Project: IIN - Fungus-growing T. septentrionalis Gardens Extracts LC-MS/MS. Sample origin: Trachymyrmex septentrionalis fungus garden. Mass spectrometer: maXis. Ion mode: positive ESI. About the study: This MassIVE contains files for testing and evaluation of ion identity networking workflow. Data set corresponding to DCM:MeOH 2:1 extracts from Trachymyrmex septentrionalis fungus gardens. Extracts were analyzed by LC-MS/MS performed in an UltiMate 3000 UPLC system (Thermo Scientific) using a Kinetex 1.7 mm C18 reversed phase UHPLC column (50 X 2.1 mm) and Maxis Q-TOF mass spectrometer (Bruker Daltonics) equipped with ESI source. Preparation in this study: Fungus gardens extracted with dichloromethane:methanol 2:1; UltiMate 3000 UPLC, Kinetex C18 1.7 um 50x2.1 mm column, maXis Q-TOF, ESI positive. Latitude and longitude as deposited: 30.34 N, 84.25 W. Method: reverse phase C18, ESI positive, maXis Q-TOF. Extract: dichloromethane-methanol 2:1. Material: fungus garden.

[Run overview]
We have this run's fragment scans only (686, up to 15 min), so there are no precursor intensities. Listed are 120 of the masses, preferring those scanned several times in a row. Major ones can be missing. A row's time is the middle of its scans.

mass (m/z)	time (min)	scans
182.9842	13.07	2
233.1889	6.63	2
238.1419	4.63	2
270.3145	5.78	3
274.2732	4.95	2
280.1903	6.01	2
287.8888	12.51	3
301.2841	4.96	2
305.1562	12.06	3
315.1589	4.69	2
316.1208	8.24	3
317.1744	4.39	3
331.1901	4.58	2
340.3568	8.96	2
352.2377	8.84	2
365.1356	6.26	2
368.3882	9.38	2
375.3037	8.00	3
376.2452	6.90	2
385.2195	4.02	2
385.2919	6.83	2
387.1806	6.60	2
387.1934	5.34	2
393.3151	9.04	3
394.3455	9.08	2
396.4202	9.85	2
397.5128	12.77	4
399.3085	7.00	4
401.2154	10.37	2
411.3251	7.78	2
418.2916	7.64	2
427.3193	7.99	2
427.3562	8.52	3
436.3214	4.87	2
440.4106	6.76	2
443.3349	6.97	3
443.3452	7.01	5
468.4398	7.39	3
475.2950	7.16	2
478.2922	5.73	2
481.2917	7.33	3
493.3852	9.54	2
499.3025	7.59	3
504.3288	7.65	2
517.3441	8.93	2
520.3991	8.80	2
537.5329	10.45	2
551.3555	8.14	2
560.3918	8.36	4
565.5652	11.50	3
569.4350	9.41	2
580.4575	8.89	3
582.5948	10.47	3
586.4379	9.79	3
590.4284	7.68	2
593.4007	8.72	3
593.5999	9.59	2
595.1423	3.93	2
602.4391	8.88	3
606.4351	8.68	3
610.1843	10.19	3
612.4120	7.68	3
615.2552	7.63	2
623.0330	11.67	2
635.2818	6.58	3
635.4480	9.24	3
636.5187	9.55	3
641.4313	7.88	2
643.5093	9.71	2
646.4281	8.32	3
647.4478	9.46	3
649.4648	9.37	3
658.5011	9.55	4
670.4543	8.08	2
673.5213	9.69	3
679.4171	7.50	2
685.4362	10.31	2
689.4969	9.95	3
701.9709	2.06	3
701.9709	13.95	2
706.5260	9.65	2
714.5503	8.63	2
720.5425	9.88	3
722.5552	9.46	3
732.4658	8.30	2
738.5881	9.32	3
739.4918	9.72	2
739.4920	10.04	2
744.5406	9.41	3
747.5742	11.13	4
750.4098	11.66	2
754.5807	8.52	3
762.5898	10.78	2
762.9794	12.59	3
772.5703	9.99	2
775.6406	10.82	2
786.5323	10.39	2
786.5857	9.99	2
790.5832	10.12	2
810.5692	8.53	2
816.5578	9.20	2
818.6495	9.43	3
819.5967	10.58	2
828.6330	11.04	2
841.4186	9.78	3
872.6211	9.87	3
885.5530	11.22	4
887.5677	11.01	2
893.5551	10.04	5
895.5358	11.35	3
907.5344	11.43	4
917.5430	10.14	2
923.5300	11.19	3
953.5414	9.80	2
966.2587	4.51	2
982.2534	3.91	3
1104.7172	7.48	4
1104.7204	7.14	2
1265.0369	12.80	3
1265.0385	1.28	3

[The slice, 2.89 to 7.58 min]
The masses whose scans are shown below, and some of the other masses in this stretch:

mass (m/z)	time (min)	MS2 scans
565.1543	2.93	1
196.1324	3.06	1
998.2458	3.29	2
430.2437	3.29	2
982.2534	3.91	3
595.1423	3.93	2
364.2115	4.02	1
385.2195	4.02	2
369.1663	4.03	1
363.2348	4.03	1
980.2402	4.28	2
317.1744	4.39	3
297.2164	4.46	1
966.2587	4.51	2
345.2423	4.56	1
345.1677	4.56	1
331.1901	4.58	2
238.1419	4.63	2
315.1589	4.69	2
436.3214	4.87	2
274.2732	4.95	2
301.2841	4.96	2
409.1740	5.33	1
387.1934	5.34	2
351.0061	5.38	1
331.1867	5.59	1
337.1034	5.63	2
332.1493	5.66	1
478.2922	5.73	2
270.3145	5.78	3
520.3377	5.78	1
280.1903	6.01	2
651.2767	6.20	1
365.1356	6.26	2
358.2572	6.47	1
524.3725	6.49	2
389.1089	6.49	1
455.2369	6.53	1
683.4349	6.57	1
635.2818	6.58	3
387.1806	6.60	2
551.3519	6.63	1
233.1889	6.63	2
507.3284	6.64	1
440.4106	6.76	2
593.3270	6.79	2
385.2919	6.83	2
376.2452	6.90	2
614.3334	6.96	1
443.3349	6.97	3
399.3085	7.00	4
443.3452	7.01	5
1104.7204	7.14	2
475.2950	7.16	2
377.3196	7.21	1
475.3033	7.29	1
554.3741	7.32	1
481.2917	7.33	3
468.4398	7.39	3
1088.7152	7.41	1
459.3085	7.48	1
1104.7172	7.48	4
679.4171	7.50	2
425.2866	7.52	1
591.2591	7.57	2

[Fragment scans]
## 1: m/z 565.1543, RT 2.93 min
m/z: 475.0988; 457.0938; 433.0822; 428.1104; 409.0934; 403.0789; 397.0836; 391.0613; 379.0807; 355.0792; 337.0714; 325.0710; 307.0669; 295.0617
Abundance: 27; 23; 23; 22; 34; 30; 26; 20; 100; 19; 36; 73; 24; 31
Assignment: The ion is C26H29O14+.

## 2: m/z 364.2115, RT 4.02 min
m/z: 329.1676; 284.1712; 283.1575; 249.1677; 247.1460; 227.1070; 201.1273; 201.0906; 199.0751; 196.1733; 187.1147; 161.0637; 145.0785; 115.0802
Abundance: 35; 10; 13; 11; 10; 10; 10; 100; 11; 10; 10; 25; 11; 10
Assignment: Tentative composition C20H30NO5+.

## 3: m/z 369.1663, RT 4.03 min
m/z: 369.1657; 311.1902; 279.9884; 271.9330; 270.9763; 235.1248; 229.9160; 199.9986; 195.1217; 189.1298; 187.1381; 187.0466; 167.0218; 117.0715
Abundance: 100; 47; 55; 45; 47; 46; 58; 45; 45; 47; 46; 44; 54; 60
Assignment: Tentative composition C20H26NaO5+. Another ion of the same compound would help confirm this. Some main peaks are unassigned, so the spectrum may be mixed.

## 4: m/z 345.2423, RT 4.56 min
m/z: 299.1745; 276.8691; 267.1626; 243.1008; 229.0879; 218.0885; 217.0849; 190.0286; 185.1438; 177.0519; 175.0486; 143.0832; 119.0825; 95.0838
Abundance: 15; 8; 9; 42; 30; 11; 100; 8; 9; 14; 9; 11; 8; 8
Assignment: The ion is C22H33O3+. Some main peaks are unassigned, so the spectrum may be mixed.

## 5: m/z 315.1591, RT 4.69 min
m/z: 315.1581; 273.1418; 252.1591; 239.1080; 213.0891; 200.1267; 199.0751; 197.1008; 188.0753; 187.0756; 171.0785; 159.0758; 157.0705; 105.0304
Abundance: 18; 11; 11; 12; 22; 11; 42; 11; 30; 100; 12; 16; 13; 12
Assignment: Fragment formulas: 213.0891 C14H13O2+, 199.0751 C13H11O2+, 187.0756 C12H11O2+. C19H23O4+; most likely C19H22O4 as [M+H]+. No structure assigned. Likely class: Prenol lipids.
Chance of each structure for C19H22O4 [M+H]+: CC(=O)c1ccc2c(c1)C(=O)CC1C(C)(C(=O)O)CCCC21C (0.48); other (0.52)

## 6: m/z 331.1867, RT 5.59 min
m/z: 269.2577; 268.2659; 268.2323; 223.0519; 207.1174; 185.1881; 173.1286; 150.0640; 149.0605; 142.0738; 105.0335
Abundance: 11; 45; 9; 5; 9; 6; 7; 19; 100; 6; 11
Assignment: Tentative composition C18H28NaO4+. Another ion of the same compound would help confirm this.

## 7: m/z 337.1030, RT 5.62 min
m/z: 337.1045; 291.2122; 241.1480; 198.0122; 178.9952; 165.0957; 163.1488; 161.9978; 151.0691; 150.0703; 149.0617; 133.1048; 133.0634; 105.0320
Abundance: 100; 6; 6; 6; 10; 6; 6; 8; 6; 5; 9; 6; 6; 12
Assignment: The ion is C18H18NaO5+. A better scan would help confirm this.

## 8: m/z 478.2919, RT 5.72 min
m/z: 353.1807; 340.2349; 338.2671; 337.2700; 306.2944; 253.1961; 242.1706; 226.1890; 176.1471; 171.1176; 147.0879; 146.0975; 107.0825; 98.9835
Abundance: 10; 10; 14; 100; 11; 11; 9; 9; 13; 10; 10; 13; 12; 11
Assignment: Assigned product ions: 338.2671 C20H36NO3+, 146.0975 C10H12N+. lysophosphatidylethanolamine; LPE 18:2; C23H44NO7P; [M+H]+.

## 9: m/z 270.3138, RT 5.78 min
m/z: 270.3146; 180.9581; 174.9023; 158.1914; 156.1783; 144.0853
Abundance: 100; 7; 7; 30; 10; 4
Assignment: The ion is C18H40N+. Likely class: Organonitrogen compounds.

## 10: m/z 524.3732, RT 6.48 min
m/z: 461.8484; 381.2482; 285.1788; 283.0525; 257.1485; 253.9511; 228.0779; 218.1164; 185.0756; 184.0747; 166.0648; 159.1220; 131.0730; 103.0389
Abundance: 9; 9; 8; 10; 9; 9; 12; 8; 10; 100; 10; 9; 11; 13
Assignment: Tentative composition C26H55NO7P+. Likely class: Glycerophospholipids.

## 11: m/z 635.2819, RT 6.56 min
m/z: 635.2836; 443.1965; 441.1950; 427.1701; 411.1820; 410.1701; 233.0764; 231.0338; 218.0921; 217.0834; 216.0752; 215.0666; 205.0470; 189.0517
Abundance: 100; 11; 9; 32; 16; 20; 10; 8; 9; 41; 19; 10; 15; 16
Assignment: C34H44NaO10+; most likely C34H44O10 as [M+Na]+. No structure assigned. A better scan would help confirm this.

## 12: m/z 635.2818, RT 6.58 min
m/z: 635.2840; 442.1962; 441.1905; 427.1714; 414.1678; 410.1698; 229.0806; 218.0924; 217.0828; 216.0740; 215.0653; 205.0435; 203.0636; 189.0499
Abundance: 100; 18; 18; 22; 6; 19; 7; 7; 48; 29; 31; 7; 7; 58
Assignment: C34H44NaO10+; most likely C34H44O10 as [M+Na]+. No structure assigned.

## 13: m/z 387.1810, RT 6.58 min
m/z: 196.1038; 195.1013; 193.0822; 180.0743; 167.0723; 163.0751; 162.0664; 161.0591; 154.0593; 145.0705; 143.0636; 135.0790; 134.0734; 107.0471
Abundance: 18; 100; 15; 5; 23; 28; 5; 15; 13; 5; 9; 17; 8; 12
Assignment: Fragment formulas: 195.1013 C11H15O3+, 163.0751 C10H11O2+, 135.0790 C9H11O+. C22H27O6+; most likely C22H26O6 as [M+H]+. No structure assigned.

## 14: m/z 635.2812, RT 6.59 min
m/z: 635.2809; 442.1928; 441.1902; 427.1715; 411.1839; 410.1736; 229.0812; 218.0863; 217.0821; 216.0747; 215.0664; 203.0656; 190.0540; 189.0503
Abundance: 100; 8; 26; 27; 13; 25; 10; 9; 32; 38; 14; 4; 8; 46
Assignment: Assigned ions: 217.0821 C11H14NaO3+, 215.0664 C11H12NaO3+. C34H44NaO10+; most likely C34H44O10 as [M+Na]+. No structure assigned.

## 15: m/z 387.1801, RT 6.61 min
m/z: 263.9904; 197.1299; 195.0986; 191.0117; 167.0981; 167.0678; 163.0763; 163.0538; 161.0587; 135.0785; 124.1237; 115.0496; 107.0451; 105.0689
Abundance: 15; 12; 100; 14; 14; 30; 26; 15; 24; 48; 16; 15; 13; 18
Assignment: Tentative composition C22H27O6+. A better scan would help confirm this. Some main peaks are unassigned, so the spectrum may be mixed.

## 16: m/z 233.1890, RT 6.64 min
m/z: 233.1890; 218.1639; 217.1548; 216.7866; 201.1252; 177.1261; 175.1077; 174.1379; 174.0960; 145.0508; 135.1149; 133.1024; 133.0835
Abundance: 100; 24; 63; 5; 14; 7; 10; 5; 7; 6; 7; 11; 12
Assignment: Losses from the precursor: C4H8 to 177.1261. The ion is C16H25O+. A better scan would help confirm this.

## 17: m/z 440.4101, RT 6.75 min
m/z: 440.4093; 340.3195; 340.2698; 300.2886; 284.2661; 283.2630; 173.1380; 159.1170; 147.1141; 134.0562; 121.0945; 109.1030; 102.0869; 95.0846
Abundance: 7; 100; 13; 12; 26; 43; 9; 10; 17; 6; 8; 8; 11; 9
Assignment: Assigned ions: 340.3195 C21H42NO2+, 300.2886 C18H38NO2+, 283.2630 C18H35O2+, 159.1170 C12H15+. Tentative composition C27H54NO3+.

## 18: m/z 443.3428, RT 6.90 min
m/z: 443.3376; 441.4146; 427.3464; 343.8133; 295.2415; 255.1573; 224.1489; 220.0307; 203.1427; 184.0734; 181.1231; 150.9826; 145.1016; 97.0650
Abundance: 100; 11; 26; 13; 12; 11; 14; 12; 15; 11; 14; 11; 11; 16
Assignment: Small ions: 145.1016 C11H13+.

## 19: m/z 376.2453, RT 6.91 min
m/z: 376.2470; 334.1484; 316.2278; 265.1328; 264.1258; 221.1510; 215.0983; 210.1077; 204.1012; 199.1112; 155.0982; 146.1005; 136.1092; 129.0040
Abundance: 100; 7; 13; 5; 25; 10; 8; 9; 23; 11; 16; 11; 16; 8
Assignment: Tentative composition C20H35NNaO4+. A better scan would help confirm this.

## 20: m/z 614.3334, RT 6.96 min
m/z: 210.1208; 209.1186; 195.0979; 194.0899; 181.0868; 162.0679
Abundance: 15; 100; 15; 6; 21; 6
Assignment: Assigned ions: 209.1186 C12H17O3+, 181.0868 C10H13O3+. C34H48NO9+; most likely C34H44O9 as [M+NH4]+. No structure assigned.
Chance of each structure for C34H44O9 [M+NH4]+: CC=Cc1cc(OC)c(OC(C)Cc2cc(OC)c(OC(C)Cc3cc(OC)c(OC)c(OC)c3)c(OC)c2)c(OC)c1 (0.45); other (0.55)

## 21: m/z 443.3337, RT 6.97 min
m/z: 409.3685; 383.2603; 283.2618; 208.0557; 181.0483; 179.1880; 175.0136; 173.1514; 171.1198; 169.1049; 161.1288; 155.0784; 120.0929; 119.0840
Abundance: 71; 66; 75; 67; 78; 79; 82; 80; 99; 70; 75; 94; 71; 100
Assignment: Unknown.

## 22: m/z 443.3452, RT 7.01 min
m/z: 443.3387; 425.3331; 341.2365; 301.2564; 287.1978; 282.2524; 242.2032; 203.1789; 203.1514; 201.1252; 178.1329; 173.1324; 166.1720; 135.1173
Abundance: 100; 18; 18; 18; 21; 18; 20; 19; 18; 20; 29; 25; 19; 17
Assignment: Losses from the precursor: H2O to 425.3331. Small ions: 173.1324 C13H17+, 135.1173 C10H15+.

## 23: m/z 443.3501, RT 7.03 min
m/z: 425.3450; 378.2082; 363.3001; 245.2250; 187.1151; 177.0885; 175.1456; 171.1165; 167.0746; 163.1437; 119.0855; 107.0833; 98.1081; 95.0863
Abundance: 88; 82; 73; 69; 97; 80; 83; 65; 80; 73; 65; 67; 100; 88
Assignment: Fragment formulas: 245.2250 C18H29+, 95.0863 C7H11+. Tentative composition C29H47O3+.

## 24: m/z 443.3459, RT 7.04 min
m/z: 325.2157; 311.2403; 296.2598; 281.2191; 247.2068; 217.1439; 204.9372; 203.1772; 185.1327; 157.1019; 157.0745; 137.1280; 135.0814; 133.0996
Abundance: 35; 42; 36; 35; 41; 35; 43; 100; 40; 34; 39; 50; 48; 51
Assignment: Small ions: 157.1019 C12H13+, 135.0814 C9H11O+.

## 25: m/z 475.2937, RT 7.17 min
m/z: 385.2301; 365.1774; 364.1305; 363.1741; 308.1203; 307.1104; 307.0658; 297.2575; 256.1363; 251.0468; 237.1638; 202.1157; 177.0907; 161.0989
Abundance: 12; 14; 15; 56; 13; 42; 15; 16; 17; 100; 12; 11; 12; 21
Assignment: Tentative composition C28H44O4P+. A better scan would help confirm this.
Chance of each structure for C28H43O4P [M+H]+: CC(C)(C)CC(C)(C)c1ccc(OP(=O)(O)Oc2ccc(C(C)(C)CC(C)(C)C)cc2)cc1 (0.21); bis(2,4-ditert-butylphenyl) hydrogen phosphate, CC(C)(C)c1ccc(OP(=O)(O)Oc2ccc(C(C)(C)C)cc2C(C)(C)C)c(C(C)(C)C)c1 (0.10); bis(4-tert-butylphenyl) 2-ethylhexyl phosphate, CCCCC(CC)COP(=O)(Oc1ccc(C(C)(C)C)cc1)Oc1ccc(C(C)(C)C)cc1 (0.03); bis(4-octylphenyl) hydrogen phosphate, CCCCCCCCc1ccc(OP(=O)(O)Oc2ccc(CCCCCCCC)cc2)cc1 (0.03); other (0.63)

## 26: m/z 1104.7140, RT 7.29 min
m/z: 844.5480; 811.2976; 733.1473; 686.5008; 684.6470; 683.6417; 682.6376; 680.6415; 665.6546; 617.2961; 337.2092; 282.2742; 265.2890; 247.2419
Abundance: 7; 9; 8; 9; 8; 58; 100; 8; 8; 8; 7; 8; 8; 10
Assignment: Tentative composition C54H107NO19P+.
Chance of each structure for C54H106NO19P [M+H]+: MIPC-D (C24), CCCCCCCCCCCCCCCCCCCCCC(O)C(O)C(=O)NC(COP(=O)(O)OC1C(O)C(O)C(O)C(O)C1OC1OC(CO)C(O)C(O)C1O)C(O)C(O)CCCCCCCCCCCCCC (0.20); other (0.80)

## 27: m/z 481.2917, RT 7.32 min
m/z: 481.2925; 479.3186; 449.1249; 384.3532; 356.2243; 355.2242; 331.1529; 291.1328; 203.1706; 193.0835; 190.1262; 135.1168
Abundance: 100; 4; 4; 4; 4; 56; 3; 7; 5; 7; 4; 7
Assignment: C28H42NaO5+; most likely C28H42O5 as [M+Na]+. No structure assigned. A better scan would help confirm this.
Chance of each structure for C28H42O5 [M+Na]+: Chaxine B, CC(C)C(C)C=CC(C)C1CCC2C(=CC(=O)OC3(C)CCC(O)CC3=O)C(=O)CCC21C (0.29); CC(C)C(C)C=CC(C)C1CCC2C(=CC(=O)OC3CCC(C)(O)C(=O)C3)C(=O)CCC21C (0.04); other (0.67)

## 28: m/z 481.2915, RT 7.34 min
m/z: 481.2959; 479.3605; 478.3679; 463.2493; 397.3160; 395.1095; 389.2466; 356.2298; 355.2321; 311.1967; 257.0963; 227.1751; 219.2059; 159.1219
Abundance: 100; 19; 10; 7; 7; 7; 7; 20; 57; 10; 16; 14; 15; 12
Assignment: Tentative composition C28H42NaO5+. A better scan would help confirm this.

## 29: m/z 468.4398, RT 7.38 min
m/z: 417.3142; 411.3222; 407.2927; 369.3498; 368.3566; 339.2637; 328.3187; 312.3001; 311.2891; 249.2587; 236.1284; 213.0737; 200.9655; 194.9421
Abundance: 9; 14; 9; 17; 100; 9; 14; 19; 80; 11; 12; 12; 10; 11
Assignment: Peaks explained: 369.3498 C27H45+, 328.3187 C20H42NO2+, 249.2587 C18H33+. Tentative composition C29H58NO3+. Some main peaks are unassigned, so the spectrum may be mixed.

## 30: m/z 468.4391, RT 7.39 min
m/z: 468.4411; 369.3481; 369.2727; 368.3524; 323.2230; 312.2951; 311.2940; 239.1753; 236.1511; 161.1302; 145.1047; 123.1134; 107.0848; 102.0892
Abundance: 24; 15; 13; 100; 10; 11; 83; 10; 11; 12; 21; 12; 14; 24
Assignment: The ion is C29H58NO3+.

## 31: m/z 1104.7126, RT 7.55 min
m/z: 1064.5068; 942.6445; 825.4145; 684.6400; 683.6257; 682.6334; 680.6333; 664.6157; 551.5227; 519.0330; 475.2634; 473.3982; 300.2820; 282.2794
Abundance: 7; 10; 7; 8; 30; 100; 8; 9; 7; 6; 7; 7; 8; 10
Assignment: Fragment formulas: 682.6334 C42H84NO5+, 282.2794 C18H36NO+. Tentative composition C54H107NO19P+.
Chance of each structure for C54H106NO19P [M+H]+: MIPC-D (C24), CCCCCCCCCCCCCCCCCCCCCC(O)C(O)C(=O)NC(COP(=O)(O)OC1C(O)C(O)C(O)C(O)C1OC1OC(CO)C(O)C(O)C1O)C(O)C(O)CCCCCCCCCCCCCC (0.29); other (0.71)

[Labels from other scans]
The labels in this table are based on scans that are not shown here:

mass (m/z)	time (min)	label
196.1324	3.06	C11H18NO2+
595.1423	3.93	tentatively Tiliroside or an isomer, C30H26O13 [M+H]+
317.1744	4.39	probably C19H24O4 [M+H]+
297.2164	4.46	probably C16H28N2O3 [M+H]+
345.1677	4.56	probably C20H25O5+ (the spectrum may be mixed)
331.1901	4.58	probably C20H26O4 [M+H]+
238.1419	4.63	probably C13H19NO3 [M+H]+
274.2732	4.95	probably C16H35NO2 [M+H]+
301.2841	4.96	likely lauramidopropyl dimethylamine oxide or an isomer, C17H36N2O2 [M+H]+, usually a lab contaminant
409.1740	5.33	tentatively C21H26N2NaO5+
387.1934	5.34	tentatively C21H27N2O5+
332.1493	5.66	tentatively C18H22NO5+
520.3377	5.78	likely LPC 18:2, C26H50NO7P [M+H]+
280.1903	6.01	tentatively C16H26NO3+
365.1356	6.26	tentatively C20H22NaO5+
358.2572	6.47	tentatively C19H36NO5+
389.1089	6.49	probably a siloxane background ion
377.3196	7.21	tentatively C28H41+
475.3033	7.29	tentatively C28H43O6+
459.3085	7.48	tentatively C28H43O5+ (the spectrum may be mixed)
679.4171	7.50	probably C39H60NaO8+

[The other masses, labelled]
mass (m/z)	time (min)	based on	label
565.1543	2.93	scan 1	C26H29O14+
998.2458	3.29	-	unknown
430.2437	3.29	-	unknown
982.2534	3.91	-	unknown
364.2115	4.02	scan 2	tentatively C20H30NO5+
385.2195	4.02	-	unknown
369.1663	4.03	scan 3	tentatively C20H26NaO5+ (the spectrum may be mixed)
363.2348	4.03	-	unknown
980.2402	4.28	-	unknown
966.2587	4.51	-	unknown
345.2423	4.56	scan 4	probably C22H33O3+ (the spectrum may be mixed)
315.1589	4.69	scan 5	probably C19H22O4 [M+H]+
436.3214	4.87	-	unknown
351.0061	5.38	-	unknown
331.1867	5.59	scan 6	tentatively C18H28NaO4+
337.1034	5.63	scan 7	probably C18H18NaO5+
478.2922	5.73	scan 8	LPE 18:2, C23H44NO7P [M+H]+
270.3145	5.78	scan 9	C18H40N+
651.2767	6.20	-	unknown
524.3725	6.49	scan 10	tentatively C26H55NO7P+
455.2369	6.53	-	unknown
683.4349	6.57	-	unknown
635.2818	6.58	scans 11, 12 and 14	probably C34H44O10 [M+Na]+
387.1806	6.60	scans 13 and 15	probably C22H26O6 [M+H]+
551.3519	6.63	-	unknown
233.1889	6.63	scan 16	probably C16H25O+
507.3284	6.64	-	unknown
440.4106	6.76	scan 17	tentatively C27H54NO3+
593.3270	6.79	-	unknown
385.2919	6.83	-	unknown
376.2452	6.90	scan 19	tentatively C20H35NNaO4+
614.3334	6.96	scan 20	probably C34H44O9 [M+NH4]+
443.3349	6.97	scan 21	unknown
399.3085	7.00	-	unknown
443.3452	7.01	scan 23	tentatively C29H47O3+
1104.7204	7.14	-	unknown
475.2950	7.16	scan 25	tentatively C28H44O4P+
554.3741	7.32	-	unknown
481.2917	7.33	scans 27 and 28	probably C28H42O5 [M+Na]+
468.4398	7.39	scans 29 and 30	tentatively C29H58NO3+ (the spectrum may be mixed)
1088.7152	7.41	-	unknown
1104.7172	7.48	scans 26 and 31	tentatively C54H107NO19P+
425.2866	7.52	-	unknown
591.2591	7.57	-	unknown